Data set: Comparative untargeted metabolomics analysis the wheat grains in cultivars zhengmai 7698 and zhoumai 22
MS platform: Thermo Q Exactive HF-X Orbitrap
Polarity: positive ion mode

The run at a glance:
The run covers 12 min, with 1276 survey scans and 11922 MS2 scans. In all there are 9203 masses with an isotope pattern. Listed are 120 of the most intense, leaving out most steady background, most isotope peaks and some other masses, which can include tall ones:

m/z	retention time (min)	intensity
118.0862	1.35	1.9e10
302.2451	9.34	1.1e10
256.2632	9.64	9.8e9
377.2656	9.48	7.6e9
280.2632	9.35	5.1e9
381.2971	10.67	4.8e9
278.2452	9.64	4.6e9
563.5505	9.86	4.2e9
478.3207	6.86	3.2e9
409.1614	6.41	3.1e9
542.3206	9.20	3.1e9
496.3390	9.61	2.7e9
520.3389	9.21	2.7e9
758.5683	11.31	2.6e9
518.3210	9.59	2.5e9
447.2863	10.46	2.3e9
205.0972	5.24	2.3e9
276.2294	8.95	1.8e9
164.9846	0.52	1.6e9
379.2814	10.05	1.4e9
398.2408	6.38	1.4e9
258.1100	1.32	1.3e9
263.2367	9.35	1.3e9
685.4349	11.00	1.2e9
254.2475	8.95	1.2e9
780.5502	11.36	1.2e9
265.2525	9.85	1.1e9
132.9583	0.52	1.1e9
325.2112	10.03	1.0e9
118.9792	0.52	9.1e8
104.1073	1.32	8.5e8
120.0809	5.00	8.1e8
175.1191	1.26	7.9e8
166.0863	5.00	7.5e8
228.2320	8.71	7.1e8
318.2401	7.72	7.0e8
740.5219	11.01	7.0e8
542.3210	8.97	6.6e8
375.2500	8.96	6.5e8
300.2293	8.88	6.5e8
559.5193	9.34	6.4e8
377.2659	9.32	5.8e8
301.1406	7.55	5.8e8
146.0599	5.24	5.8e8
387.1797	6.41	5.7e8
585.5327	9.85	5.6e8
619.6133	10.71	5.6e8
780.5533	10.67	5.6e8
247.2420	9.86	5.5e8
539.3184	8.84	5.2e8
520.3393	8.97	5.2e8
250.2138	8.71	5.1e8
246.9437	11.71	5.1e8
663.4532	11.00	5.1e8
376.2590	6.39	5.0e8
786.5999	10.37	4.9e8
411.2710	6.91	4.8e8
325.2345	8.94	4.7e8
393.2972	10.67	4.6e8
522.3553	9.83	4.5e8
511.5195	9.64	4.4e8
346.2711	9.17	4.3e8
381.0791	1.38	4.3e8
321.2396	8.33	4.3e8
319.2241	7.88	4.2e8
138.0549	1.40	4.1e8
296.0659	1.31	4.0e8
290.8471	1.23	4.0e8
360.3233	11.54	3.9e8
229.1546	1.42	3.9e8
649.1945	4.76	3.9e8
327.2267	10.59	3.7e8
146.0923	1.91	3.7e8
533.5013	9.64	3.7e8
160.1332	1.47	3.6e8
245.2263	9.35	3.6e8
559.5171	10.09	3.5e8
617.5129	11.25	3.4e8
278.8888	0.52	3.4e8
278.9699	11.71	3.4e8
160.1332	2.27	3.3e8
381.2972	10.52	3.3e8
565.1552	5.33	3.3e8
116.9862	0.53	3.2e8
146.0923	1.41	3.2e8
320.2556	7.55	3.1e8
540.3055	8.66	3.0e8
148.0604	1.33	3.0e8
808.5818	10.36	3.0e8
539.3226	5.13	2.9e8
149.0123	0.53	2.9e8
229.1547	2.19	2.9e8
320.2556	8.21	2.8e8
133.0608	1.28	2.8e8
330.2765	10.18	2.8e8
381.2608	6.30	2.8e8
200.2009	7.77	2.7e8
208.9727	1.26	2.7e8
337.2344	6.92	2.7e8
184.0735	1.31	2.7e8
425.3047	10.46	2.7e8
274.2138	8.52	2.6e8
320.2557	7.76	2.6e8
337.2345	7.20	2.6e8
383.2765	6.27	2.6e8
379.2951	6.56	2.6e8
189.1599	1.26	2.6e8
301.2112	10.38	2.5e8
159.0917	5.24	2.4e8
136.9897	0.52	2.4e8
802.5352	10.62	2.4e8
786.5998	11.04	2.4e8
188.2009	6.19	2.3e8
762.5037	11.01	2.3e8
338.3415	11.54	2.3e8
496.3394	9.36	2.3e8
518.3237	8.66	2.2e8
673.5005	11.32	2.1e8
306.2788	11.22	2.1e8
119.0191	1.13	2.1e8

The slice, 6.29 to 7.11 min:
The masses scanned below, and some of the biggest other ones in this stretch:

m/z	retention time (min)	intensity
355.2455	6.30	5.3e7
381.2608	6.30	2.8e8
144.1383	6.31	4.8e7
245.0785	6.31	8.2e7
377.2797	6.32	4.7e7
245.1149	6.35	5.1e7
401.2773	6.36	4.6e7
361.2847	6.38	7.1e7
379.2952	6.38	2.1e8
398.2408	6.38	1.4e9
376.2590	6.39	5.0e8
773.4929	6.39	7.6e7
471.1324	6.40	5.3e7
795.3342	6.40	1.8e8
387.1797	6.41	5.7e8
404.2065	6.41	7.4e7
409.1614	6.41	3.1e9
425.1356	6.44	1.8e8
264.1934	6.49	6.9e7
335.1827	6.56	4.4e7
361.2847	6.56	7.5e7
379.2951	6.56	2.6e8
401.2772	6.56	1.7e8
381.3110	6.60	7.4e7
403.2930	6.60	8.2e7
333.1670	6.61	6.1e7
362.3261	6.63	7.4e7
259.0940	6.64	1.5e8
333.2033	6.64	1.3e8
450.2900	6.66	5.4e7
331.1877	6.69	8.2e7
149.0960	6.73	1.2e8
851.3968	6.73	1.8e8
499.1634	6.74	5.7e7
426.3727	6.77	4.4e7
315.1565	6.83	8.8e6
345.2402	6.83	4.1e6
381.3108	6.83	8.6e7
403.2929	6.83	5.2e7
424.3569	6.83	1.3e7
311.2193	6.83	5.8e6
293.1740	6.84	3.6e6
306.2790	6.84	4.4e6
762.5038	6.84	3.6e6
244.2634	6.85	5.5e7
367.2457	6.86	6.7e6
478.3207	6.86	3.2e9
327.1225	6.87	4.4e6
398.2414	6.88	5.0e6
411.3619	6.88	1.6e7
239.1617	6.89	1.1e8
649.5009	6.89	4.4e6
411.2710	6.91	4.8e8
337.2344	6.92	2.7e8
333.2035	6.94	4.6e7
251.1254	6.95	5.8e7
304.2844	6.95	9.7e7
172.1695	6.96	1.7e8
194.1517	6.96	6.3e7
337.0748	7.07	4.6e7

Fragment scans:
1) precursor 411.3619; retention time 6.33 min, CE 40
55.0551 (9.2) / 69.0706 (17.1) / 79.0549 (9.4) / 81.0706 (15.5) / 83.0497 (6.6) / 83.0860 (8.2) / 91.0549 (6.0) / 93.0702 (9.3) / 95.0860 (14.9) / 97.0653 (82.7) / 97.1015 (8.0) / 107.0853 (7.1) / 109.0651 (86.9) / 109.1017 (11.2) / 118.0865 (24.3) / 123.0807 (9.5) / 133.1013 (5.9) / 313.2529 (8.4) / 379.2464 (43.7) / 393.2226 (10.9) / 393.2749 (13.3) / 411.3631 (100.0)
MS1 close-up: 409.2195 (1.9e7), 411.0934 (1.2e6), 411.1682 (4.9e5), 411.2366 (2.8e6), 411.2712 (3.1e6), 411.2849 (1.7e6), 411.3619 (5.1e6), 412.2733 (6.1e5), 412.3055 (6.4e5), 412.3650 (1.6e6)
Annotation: C29H47O+; most likely C29H46O as [M+H]+. No structure assigned. Likely class: Steroids and steroid derivatives.
Possible structures for C29H46O [M+H]+ (probability): Stigmasta-4,22-dien-3-one, CCC(C=CC(C)C1CCC2C3CCC4=CC(=O)CCC4(C)C3CCC12C)C(C)C (0.13) | none of these (0.87)
Peak formulas, by exact mass: 55.0551: C4H7+ | 69.0706: C5H9+ | 79.0549: C6H7+ | 81.0706: C6H9+ | 83.0497: C5H7O+ | 83.0860: C6H11+ | 91.0549: C7H7+ | 93.0702: C7H9+ | 95.0860: C7H11+ | 97.0653: C6H9O+ | 97.1015: C7H13+ | 107.0853: C8H11+ | 109.0651: C7H9O+ | 109.1017: C8H13+ | 123.0807: C8H11O+ | 133.1013: C10H13+ | 313.2529: C22H33O+ | 411.3631: precursor

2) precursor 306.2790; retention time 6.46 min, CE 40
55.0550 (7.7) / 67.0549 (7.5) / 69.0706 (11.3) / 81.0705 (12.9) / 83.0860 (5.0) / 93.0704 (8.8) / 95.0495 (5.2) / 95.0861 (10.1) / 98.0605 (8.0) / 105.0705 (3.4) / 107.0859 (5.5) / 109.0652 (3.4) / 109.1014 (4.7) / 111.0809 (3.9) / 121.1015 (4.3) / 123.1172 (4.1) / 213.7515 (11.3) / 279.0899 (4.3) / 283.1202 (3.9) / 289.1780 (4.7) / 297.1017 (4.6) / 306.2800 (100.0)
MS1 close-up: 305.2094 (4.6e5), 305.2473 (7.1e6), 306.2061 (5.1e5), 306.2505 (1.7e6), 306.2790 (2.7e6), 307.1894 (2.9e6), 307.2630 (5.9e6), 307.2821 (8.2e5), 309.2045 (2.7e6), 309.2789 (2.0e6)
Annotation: Best ion formula, uncertain: C20H36NO+.
Peak formulas, by exact mass: 55.0550: C4H7+ | 67.0549: C5H7+ | 69.0706: C5H9+ | 81.0705: C6H9+ | 83.0860: C6H11+ | 93.0704: C7H9+ | 95.0495: C6H7O+ | 95.0861: C7H11+ | 98.0605: C5H8NO+ | 105.0705: C8H9+ | 107.0859: C8H11+ | 109.0652: C7H9O+ | 109.1014: C8H13+ | 111.0809: C7H11O+ | 121.1015: C9H13+ | 123.1172: C9H15+ | 306.2800: precursor

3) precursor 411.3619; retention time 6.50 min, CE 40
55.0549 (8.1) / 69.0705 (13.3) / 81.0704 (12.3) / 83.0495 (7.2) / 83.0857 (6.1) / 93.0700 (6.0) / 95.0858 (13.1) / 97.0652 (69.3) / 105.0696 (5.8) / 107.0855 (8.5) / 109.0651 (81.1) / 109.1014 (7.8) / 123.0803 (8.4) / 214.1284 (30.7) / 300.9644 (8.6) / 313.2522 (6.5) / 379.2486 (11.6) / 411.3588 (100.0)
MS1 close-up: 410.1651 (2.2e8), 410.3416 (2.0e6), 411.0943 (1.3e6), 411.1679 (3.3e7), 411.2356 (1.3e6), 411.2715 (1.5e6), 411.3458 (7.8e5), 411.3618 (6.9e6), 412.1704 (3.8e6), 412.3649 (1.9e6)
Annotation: C29H47O+; most likely C29H46O as [M+H]+. No structure assigned. Likely class: Steroids and steroid derivatives.
Possible structures for C29H46O [M+H]+ (probability): Stigmasta-4,22-dien-3-one, CCC(C=CC(C)C1CCC2C3CCC4=CC(=O)CCC4(C)C3CCC12C)C(C)C (0.21) | C=C(CCC(C)C1CCC2C3CCC4=CC(=O)CCC4(C)C3CCC12C)C(C)CC (0.03) | none of these (0.76)
Peak formulas, by exact mass: 55.0549: C4H7+ | 69.0705: C5H9+ | 81.0704: C6H9+ | 83.0495: C5H7O+ | 83.0857: C6H11+ | 93.0700: C7H9+ | 95.0858: C7H11+ | 97.0652: C6H9O+ | 105.0696: C8H9+ | 107.0855: C8H11+ | 109.0651: C7H9O+ | 109.1014: C8H13+ | 123.0803: C8H11O+ | 313.2522: C22H33O+ | 411.3588: precursor

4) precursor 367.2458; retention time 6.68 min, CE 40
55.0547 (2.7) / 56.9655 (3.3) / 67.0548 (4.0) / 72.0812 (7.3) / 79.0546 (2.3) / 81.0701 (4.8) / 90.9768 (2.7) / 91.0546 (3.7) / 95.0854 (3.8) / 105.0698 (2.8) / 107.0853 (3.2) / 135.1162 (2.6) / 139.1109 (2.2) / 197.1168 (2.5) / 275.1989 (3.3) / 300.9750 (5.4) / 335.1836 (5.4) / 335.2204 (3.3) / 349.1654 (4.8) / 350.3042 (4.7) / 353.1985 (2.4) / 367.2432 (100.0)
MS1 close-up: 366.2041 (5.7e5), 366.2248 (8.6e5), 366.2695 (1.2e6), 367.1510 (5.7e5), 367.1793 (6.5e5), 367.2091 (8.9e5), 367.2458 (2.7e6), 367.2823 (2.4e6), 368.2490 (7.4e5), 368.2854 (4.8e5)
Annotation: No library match. Formula: undetermined. Precursor loses CH4O to 335.2204. By mass alone: 107.0853 C8H11+, 105.0698 C8H9+, 95.0854 C7H11+, 91.0546 C7H7+, 81.0701 C6H9+, 79.0546 C6H7+, 72.0812 C4H10N+, 67.0548 C5H7+, 55.0547 C4H7+. The spectrum may be mixed.

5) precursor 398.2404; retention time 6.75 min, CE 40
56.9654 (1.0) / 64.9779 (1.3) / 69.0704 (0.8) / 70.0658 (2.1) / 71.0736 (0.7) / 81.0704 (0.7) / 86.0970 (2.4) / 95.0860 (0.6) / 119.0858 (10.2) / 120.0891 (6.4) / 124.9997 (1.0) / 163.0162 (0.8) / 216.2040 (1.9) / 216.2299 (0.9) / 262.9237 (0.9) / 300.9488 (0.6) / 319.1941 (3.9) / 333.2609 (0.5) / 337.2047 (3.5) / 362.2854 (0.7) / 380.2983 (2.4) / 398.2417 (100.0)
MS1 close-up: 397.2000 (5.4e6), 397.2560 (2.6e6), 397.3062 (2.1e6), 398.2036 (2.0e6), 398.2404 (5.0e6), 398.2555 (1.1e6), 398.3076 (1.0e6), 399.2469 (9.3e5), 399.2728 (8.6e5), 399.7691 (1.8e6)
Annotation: [M+Na]+ of C21H33N3O3; best candidate, uncertain: CC(C)(C)C(=O)Nc1cc(NC(=O)C(C)(C)C)cc(NC(=O)C(C)(C)C)c1. This ion alone may not settle the call.
Peak formulas, by exact mass: 69.0704: C5H9+ | 70.0658: C4H8N+ | 81.0704: C6H9+ | 86.0970: C5H12N+ | 95.0860: C7H11+ | 119.0858: C9H11+ | 398.2417: precursor

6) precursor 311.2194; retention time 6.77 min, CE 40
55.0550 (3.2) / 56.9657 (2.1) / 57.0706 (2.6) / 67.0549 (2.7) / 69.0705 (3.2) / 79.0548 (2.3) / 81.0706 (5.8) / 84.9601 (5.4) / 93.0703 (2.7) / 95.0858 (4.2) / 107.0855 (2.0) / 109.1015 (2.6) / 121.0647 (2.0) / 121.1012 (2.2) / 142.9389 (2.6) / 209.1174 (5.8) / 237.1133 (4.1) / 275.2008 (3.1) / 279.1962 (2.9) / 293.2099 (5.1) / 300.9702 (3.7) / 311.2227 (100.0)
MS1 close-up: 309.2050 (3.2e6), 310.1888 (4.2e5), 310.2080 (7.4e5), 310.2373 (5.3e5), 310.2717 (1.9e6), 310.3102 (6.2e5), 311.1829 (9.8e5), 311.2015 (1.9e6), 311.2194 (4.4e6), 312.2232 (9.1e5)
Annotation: Best ion formula, uncertain: C18H31O4+.
Peak formulas, by exact mass: 55.0550: C4H7+ | 57.0706: C4H9+ | 67.0549: C5H7+ | 69.0705: C5H9+ | 79.0548: C6H7+ | 81.0706: C6H9+ | 93.0703: C7H9+ | 95.0858: C7H11+ | 107.0855: C8H11+ | 109.1015: C8H13+ | 121.0647: C8H9O+ | 121.1012: C9H13+ | 209.1174: C12H17O3+ | 275.2008: C18H27O2+ | 279.1962: C17H27O3+ | 311.2227: precursor

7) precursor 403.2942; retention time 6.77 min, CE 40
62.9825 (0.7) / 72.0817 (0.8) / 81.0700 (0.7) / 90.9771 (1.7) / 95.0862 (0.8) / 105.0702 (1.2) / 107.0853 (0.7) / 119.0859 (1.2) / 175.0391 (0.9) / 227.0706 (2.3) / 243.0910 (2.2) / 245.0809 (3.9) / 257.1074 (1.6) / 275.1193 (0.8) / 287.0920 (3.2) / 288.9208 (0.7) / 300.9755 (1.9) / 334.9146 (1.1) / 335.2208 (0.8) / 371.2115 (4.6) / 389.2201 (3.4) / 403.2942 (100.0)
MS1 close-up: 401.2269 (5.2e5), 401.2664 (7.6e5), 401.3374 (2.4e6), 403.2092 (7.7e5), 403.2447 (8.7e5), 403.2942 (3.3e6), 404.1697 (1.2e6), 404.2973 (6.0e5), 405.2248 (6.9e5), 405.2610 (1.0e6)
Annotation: Ion formula C22H40N2NaO3+; adduct and structure open. This scan alone may not settle the call.

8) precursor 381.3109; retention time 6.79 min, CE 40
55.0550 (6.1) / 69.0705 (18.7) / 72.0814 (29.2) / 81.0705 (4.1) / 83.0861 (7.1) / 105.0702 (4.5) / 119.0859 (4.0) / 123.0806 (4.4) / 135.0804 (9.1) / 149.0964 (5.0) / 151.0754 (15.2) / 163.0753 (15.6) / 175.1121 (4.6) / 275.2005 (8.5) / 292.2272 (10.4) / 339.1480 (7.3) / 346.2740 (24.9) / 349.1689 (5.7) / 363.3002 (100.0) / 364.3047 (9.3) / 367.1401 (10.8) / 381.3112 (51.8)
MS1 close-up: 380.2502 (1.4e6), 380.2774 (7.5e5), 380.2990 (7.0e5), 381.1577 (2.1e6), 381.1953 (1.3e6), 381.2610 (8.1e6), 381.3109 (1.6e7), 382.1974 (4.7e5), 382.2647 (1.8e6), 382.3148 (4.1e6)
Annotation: Best ion formula, uncertain: C22H41N2O3+.
Peak formulas, by exact mass: 55.0550: C4H7+ | 69.0705: C5H9+ | 72.0814: C4H10N+ | 81.0705: C6H9+ | 83.0861: C6H11+ | 105.0702: C8H9+ | 119.0859: C9H11+ | 123.0806: C8H11O+ | 135.0804: C9H11O+ | 149.0964: C10H13O+ | 151.0754: C9H11O2+ | 163.0753: C10H11O2+ | 175.1121: C12H15O+ | 292.2272: C18H30NO2+ | 346.2740: C22H36NO2+ | 363.3002: C22H39N2O2+ | 381.3112: precursor

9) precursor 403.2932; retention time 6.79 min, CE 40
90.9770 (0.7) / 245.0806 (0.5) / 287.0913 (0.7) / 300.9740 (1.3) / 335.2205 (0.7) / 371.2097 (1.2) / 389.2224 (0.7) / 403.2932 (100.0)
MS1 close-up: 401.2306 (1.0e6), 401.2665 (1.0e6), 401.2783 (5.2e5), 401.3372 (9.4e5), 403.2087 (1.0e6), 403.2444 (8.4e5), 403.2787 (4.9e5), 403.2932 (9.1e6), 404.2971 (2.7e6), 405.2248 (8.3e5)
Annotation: Ion formula C22H40N2NaO3+; adduct and structure open. This scan alone may not settle the call.

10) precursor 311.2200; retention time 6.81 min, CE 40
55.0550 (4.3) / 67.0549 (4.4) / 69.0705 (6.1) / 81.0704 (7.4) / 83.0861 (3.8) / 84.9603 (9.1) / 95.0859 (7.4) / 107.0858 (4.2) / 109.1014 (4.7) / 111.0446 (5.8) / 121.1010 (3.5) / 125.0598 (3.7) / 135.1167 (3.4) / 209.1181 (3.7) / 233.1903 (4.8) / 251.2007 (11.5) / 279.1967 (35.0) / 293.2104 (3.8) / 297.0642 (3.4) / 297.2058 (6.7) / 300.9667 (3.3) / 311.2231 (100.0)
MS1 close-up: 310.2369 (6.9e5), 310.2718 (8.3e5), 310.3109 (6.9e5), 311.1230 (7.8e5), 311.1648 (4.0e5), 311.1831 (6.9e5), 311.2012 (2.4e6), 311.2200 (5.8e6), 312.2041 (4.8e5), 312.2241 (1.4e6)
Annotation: Best ion formula, uncertain: C18H31O4+.
Peak formulas, by exact mass: 55.0550: C4H7+ | 67.0549: C5H7+ | 69.0705: C5H9+ | 81.0704: C6H9+ | 83.0861: C6H11+ | 95.0859: C7H11+ | 107.0858: C8H11+ | 109.1014: C8H13+ | 111.0446: C6H7O2+ | 121.1010: C9H13+ | 125.0598: C7H9O2+ | 135.1167: C10H15+ | 209.1181: C12H17O3+ | 233.1903: C16H25O+ | 251.2007: C16H27O2+ | 279.1967: C17H27O3+ | 297.2058: C17H29O4+ | 311.2231: precursor

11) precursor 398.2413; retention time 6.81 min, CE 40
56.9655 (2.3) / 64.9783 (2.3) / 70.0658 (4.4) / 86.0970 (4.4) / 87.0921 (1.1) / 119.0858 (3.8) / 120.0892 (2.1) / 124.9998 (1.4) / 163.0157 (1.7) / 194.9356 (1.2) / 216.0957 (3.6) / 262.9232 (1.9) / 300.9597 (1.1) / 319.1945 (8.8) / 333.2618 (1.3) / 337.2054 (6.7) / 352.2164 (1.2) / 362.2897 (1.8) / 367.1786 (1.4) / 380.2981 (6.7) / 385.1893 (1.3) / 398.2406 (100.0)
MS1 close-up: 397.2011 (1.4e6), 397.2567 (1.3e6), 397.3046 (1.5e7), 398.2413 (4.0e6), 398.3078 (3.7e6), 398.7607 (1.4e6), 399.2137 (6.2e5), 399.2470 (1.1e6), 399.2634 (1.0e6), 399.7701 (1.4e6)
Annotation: Ion formula C21H33N3NaO3+; adduct and structure open. This ion alone may not settle the call. The spectrum may be mixed.

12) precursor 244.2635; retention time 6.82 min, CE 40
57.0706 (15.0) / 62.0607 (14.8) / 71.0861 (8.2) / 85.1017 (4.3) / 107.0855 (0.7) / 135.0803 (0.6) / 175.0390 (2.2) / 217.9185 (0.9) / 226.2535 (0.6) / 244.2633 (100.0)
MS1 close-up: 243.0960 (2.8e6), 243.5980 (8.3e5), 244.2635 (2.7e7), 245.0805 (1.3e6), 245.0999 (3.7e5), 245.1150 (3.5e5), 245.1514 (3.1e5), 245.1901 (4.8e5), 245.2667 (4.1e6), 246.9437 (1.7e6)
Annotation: C15H34NO+; most likely C15H33NO as [M+H]+. No structure assigned.
Possible structures for C15H33NO [M+H]+ (probability): 2-(tridecan-2-ylamino)ethanol, CCCCCCCCCCCC(C)NCCO (0.16) | none of these (0.84)
Peak formulas, by exact mass: 57.0706: C4H9+ | 62.0607: C2H8NO+ | 71.0861: C5H11+ | 85.1017: C6H13+ | 244.2633: precursor

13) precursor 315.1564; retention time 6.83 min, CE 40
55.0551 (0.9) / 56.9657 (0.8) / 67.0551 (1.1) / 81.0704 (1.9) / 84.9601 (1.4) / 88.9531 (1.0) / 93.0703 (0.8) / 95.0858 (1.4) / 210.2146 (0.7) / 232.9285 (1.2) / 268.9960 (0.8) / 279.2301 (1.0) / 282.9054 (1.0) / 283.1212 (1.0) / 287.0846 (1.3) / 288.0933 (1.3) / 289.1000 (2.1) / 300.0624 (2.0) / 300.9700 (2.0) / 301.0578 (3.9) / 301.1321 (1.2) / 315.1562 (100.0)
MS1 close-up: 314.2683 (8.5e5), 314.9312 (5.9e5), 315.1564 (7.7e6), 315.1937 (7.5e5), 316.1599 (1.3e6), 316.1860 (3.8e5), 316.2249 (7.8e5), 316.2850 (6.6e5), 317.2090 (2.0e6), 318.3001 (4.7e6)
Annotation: Ion formula C17H24NaO4+; adduct and structure open. This ion alone may not settle the call.

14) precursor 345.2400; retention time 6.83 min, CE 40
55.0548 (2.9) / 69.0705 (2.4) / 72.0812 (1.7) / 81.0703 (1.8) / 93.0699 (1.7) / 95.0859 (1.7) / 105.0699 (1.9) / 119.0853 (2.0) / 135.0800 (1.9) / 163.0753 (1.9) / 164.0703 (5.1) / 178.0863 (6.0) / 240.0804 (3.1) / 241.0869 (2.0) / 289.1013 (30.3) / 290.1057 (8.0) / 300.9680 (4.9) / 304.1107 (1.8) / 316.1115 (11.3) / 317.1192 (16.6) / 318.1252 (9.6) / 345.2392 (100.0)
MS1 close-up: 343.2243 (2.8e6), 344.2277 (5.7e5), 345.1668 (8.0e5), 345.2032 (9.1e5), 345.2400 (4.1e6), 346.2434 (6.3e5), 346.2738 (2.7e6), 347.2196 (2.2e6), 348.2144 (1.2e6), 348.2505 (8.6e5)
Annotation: Best ion formula, uncertain: C20H34NaO3+. This ion alone may not settle the call.

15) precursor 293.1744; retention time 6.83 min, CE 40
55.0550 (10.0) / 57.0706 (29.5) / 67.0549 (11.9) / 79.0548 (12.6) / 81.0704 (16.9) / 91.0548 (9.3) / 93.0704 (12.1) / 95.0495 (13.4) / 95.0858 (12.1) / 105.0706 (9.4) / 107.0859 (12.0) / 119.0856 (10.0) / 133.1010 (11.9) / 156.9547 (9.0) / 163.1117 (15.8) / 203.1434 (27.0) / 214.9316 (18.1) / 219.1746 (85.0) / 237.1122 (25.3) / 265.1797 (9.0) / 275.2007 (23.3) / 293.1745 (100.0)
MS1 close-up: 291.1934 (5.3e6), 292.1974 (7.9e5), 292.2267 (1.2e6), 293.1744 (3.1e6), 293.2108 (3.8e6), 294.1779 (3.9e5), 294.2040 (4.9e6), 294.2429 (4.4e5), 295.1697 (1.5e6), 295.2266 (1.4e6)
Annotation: Best ion formula, uncertain: C17H25O4+. The spectrum may be mixed.
Peak formulas, by exact mass: 55.0550: C4H7+ | 57.0706: C4H9+ | 67.0549: C5H7+ | 79.0548: C6H7+ | 81.0704: C6H9+ | 91.0548: C7H7+ | 93.0704: C7H9+ | 95.0495: C6H7O+ | 95.0858: C7H11+ | 105.0706: C8H9+ | 107.0859: C8H11+ | 119.0856: C9H11+ | 133.1010: C10H13+ | 163.1117: C11H15O+ | 203.1434: C14H19O+ | 219.1746: C15H23O+ | 237.1122: C13H17O4+ | 265.1797: C16H25O3+ | 293.1745: precursor

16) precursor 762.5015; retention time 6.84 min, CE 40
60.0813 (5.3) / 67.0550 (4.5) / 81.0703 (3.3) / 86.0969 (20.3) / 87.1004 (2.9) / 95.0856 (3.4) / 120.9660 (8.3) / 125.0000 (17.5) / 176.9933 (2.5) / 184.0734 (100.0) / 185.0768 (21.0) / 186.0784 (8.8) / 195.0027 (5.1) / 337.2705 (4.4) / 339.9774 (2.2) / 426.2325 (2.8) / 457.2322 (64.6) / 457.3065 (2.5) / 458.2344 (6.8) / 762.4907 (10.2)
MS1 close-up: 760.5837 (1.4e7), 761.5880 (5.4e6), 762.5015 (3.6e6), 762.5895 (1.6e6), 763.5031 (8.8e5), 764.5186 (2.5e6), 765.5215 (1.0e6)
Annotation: Ion formula C41H74NNaO8P+; adduct and structure open. Likely class: Glycerophospholipids.
Peak formulas, by exact mass: 60.0813: C3H10N+ | 67.0550: C5H7+ | 86.0969: C5H12N+ | 195.0027: C3H9NaO6P+ | 457.2322: C21H39NaO7P+

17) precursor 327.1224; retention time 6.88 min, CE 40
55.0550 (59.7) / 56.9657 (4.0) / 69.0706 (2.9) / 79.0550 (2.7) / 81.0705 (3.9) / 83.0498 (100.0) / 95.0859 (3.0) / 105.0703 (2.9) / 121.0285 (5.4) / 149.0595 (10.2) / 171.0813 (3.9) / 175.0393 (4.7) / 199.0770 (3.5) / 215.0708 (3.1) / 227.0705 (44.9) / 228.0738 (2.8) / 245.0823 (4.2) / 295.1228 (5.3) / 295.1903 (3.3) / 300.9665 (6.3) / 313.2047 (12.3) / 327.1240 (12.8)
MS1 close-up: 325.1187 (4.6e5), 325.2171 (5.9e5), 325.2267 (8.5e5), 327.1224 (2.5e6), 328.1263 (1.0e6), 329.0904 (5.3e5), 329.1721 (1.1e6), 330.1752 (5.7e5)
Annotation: Ion formula C19H19O5+; adduct and structure open. Likely class: Coumarins and derivatives.
Peak formulas, by exact mass: 55.0550: C4H7+ | 83.0498: C5H7O+ | 121.0285: C7H5O2+ | 149.0595: C9H9O2+ | 175.0393: C10H7O3+ | 227.0705: C14H11O3+ | 245.0823: C14H13O4+ | 327.1240: precursor

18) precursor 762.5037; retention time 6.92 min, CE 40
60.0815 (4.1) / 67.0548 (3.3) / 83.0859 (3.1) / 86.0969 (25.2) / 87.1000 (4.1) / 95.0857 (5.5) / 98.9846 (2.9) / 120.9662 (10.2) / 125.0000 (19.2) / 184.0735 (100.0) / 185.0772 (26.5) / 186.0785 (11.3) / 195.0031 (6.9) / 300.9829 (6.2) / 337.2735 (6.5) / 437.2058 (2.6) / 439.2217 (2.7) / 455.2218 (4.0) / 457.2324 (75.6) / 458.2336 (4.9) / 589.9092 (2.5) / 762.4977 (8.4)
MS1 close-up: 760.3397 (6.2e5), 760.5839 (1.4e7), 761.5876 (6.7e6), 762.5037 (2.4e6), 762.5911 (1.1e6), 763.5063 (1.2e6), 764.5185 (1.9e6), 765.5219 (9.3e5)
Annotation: Best ion formula, uncertain: C41H74NNaO8P+.
Peak formulas, by exact mass: 60.0815: C3H10N+ | 86.0969: C5H12N+ | 95.0857: C7H11+ | 195.0031: C3H9NaO6P+ | 457.2324: C21H39NaO7P+ | 762.4977: precursor

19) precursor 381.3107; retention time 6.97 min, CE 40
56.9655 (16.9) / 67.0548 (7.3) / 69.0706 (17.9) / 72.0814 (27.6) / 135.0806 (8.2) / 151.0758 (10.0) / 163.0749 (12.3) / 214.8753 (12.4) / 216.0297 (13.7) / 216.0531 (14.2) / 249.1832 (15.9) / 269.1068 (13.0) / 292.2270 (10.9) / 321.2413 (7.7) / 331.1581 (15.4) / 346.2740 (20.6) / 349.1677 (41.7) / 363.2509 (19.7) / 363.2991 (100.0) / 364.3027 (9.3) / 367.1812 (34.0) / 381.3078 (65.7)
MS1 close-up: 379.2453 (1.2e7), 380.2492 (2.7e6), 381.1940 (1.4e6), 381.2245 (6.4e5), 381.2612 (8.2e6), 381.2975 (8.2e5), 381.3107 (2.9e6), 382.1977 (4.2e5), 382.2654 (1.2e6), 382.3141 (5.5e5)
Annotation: Best ion formula, uncertain: C22H41N2O3+. This ion alone may not settle the call. The spectrum may be mixed.

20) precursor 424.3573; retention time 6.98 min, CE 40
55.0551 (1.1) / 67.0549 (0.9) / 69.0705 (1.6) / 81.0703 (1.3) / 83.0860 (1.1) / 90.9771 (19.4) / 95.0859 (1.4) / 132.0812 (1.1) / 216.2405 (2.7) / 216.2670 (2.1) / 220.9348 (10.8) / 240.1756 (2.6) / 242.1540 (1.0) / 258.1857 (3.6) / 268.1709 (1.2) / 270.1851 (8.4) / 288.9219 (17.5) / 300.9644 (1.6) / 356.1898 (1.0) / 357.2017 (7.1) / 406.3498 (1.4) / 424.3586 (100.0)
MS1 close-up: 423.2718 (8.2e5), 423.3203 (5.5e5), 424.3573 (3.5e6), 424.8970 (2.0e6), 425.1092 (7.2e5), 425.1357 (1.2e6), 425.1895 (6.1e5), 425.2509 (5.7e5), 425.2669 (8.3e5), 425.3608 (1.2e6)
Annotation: Best ion formula, uncertain: C29H46NO+. This ion alone may not settle the call.

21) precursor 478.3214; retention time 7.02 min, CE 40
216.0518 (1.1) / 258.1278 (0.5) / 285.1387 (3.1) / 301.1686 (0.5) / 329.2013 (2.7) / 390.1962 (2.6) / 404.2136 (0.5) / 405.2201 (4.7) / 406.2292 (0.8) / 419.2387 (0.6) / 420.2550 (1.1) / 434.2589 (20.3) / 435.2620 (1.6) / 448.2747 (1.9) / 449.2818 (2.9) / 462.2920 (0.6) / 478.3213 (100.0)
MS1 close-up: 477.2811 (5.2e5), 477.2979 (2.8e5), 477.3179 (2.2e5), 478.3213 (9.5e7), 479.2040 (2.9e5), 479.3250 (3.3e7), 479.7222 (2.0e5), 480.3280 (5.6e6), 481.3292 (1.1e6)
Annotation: [M+H]+ of C33H39N3; best candidate, uncertain: CCN=C1C=CC(=C(c2ccc(N(CC)CC)cc2)c2ccc(N(CC)CC)cc2)c2ccccc21. Likely class: Benzene and substituted derivatives.
Possible structures (probability): CCN=C1C=CC(=C(c2ccc(N(CC)CC)cc2)c2ccc(N(CC)CC)cc2)c2ccccc21 as [M+H]+ (0.53) | cascade blue, CCNc1cc(C(=C2C=CC(=[N+](CC)CC)C=C2)c2ccc(N(CC)CC)cc2)cc2ccccc12 as [M]+ (0.08) | CCN=C1C=C(c2ccc(N(CC)CC)cc2)C(=Cc2ccc(N(CC)CC)cc2)c2ccccc21 as [M+H]+ (0.06) | none of these (0.33)
Peak formulas, by exact mass: 285.1387: C20H17N2+ | 329.2013: C23H25N2+ | 406.2292: C28H28N3+ | 434.2589: C30H32N3+ | 448.2747: C31H34N3+ | 478.3213: precursor

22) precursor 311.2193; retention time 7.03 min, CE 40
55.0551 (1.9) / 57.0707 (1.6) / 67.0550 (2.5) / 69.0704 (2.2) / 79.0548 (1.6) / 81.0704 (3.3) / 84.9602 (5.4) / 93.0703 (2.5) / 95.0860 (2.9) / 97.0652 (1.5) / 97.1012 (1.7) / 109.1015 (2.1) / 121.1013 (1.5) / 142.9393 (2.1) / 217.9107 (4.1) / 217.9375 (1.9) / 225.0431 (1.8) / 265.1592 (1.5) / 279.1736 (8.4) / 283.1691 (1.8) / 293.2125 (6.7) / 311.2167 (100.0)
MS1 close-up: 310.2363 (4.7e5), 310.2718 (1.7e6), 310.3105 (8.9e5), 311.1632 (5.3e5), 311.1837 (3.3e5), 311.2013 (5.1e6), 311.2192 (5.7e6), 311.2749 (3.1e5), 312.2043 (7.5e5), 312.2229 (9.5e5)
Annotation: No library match. Formula: undetermined. By mass alone: 109.1015 C8H13+, 97.1012 C7H13+, 97.0652 C6H9O+, 95.0860 C7H11+, 93.0703 C7H9+, 81.0704 C6H9+, 79.0548 C6H7+, 69.0704 C5H9+, 67.0550 C5H7+, 57.0707 C4H9+. The spectrum may be mixed.

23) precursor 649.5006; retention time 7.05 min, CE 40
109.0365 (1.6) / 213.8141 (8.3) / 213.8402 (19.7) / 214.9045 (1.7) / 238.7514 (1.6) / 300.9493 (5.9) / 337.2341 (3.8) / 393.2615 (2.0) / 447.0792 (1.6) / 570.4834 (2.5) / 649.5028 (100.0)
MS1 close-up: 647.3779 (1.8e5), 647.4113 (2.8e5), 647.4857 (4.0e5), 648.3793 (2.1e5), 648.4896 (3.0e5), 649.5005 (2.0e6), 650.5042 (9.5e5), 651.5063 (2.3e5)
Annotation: Reads as inorganic or metal-containing ion.

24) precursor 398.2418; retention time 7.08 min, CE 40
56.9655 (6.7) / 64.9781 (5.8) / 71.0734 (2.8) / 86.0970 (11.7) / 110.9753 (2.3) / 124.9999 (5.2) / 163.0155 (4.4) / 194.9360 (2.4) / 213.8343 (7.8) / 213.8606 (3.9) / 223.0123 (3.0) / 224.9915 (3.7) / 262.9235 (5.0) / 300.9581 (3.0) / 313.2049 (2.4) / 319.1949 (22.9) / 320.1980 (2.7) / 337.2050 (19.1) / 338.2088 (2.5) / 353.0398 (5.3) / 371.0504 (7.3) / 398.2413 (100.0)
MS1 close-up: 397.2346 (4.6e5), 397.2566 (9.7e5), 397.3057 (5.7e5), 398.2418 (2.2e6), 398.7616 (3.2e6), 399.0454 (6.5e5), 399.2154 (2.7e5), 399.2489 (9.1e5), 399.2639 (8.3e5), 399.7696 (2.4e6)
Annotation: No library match. Formula: undetermined. By mass alone: 86.0970 C5H12N+. The spectrum may be mixed.

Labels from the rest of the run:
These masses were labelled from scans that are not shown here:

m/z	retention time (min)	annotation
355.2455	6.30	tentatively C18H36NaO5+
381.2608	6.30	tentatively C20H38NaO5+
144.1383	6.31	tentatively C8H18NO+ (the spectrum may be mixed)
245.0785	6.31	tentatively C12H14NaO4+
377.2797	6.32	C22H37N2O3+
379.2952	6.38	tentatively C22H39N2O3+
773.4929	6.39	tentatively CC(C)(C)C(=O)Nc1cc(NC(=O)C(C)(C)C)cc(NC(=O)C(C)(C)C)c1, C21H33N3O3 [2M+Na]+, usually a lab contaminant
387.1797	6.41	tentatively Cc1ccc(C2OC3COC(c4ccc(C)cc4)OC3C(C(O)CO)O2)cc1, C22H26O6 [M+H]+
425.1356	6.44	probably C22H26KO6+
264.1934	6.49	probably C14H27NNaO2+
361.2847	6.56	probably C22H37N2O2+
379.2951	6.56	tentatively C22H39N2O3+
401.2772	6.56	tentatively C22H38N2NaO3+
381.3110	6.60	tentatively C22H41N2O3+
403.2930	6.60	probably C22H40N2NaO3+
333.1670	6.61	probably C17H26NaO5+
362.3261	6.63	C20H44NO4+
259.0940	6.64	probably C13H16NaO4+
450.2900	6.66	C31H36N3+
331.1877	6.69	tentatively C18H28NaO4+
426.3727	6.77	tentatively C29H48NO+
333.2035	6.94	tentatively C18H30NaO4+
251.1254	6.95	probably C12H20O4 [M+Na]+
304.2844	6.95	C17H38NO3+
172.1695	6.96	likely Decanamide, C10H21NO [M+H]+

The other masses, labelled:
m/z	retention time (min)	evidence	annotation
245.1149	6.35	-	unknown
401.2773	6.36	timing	probably [M+Na]+ of the molecule that gives 379.2952 (tentatively C22H38N2O3)
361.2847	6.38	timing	probably [M+H-H2O]+ of the molecule that gives 379.2952 (tentatively C22H38N2O3)
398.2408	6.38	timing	probably [M+Na]+ of the molecule that gives 773.4929 (C21H33N3O3), usually a lab contaminant
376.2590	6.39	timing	probably [M+H]+ of the molecule that gives 773.4929 (C21H33N3O3), usually a lab contaminant
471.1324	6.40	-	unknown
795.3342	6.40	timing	probably [2M+Na]+ of the molecule that gives 387.1797 (C22H26O6)
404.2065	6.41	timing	probably [M+NH4]+ of the molecule that gives 387.1797 (C22H26O6)
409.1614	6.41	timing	probably [M+Na]+ of the molecule that gives 387.1797 (C22H26O6)
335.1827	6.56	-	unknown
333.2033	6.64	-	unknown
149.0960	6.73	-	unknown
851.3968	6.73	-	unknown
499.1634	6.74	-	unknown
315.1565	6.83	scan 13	probably C17H24NaO4+
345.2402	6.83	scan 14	tentatively C20H34NaO3+
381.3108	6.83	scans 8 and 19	tentatively C22H41N2O3+
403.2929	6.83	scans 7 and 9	probably C22H40N2NaO3+
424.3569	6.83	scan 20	tentatively C29H46NO+
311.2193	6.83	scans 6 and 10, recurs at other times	tentatively C18H31O4+ (perhaps background, or a peak's tail)
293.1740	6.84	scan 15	tentatively C17H25O4+ (the spectrum may be mixed)
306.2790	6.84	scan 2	tentatively C20H36NO+
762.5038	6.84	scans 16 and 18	C41H74NNaO8P+
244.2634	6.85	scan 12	probably C15H33NO [M+H]+
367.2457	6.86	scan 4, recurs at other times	unknown (perhaps background, or a peak's tail)
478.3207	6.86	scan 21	tentatively CCN=C1C=CC(=C(c2ccc(N(CC)CC)cc2)c2ccc(N(CC)CC)cc2)c2ccccc21, C33H39N3 [M+H]+, usually a lab contaminant
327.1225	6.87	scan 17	C19H19O5+
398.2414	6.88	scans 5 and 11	tentatively CC(C)(C)C(=O)Nc1cc(NC(=O)C(C)(C)C)cc(NC(=O)C(C)(C)C)c1, C21H33N3O3 [M+Na]+, usually a lab contaminant
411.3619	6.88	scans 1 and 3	probably C29H46O [M+H]+
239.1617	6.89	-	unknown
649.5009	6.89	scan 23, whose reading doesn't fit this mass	unknown
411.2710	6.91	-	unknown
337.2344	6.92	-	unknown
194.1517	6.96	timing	probably [M+Na]+ of the molecule that gives 172.1695 (likely Decanamide)
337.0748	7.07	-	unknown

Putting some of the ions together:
- At 6.38 min, 3 masses probably come from one molecule, C22H38N2O3: 379.2952 [M+H]+, 401.2773 [M+Na]+ and 361.2847 [M+H-H2O]+.
- At 6.39 min, 3 masses probably come from one molecule, tentatively CC(C)(C)C(=O)Nc1cc(NC(=O)C(C)(C)C)cc(NC(=O)C(C)(C)C)c1 (C21H33N3O3), usually a lab contaminant: 773.4929 [2M+Na]+, 376.2590 [M+H]+ and 398.2408 [M+Na]+.
- At 6.41 min, 4 masses probably come from one molecule, tentatively Cc1ccc(C2OC3COC(c4ccc(C)cc4)OC3C(C(O)CO)O2)cc1 (C22H26O6): 387.1797 [M+H]+, 409.1614 [M+Na]+, 404.2065 [M+NH4]+ and 795.3342 [2M+Na]+.
- At 6.96 min, 2 masses probably come from one molecule, likely Decanamide (C10H21NO): 172.1695 [M+H]+ and 194.1517 [M+Na]+.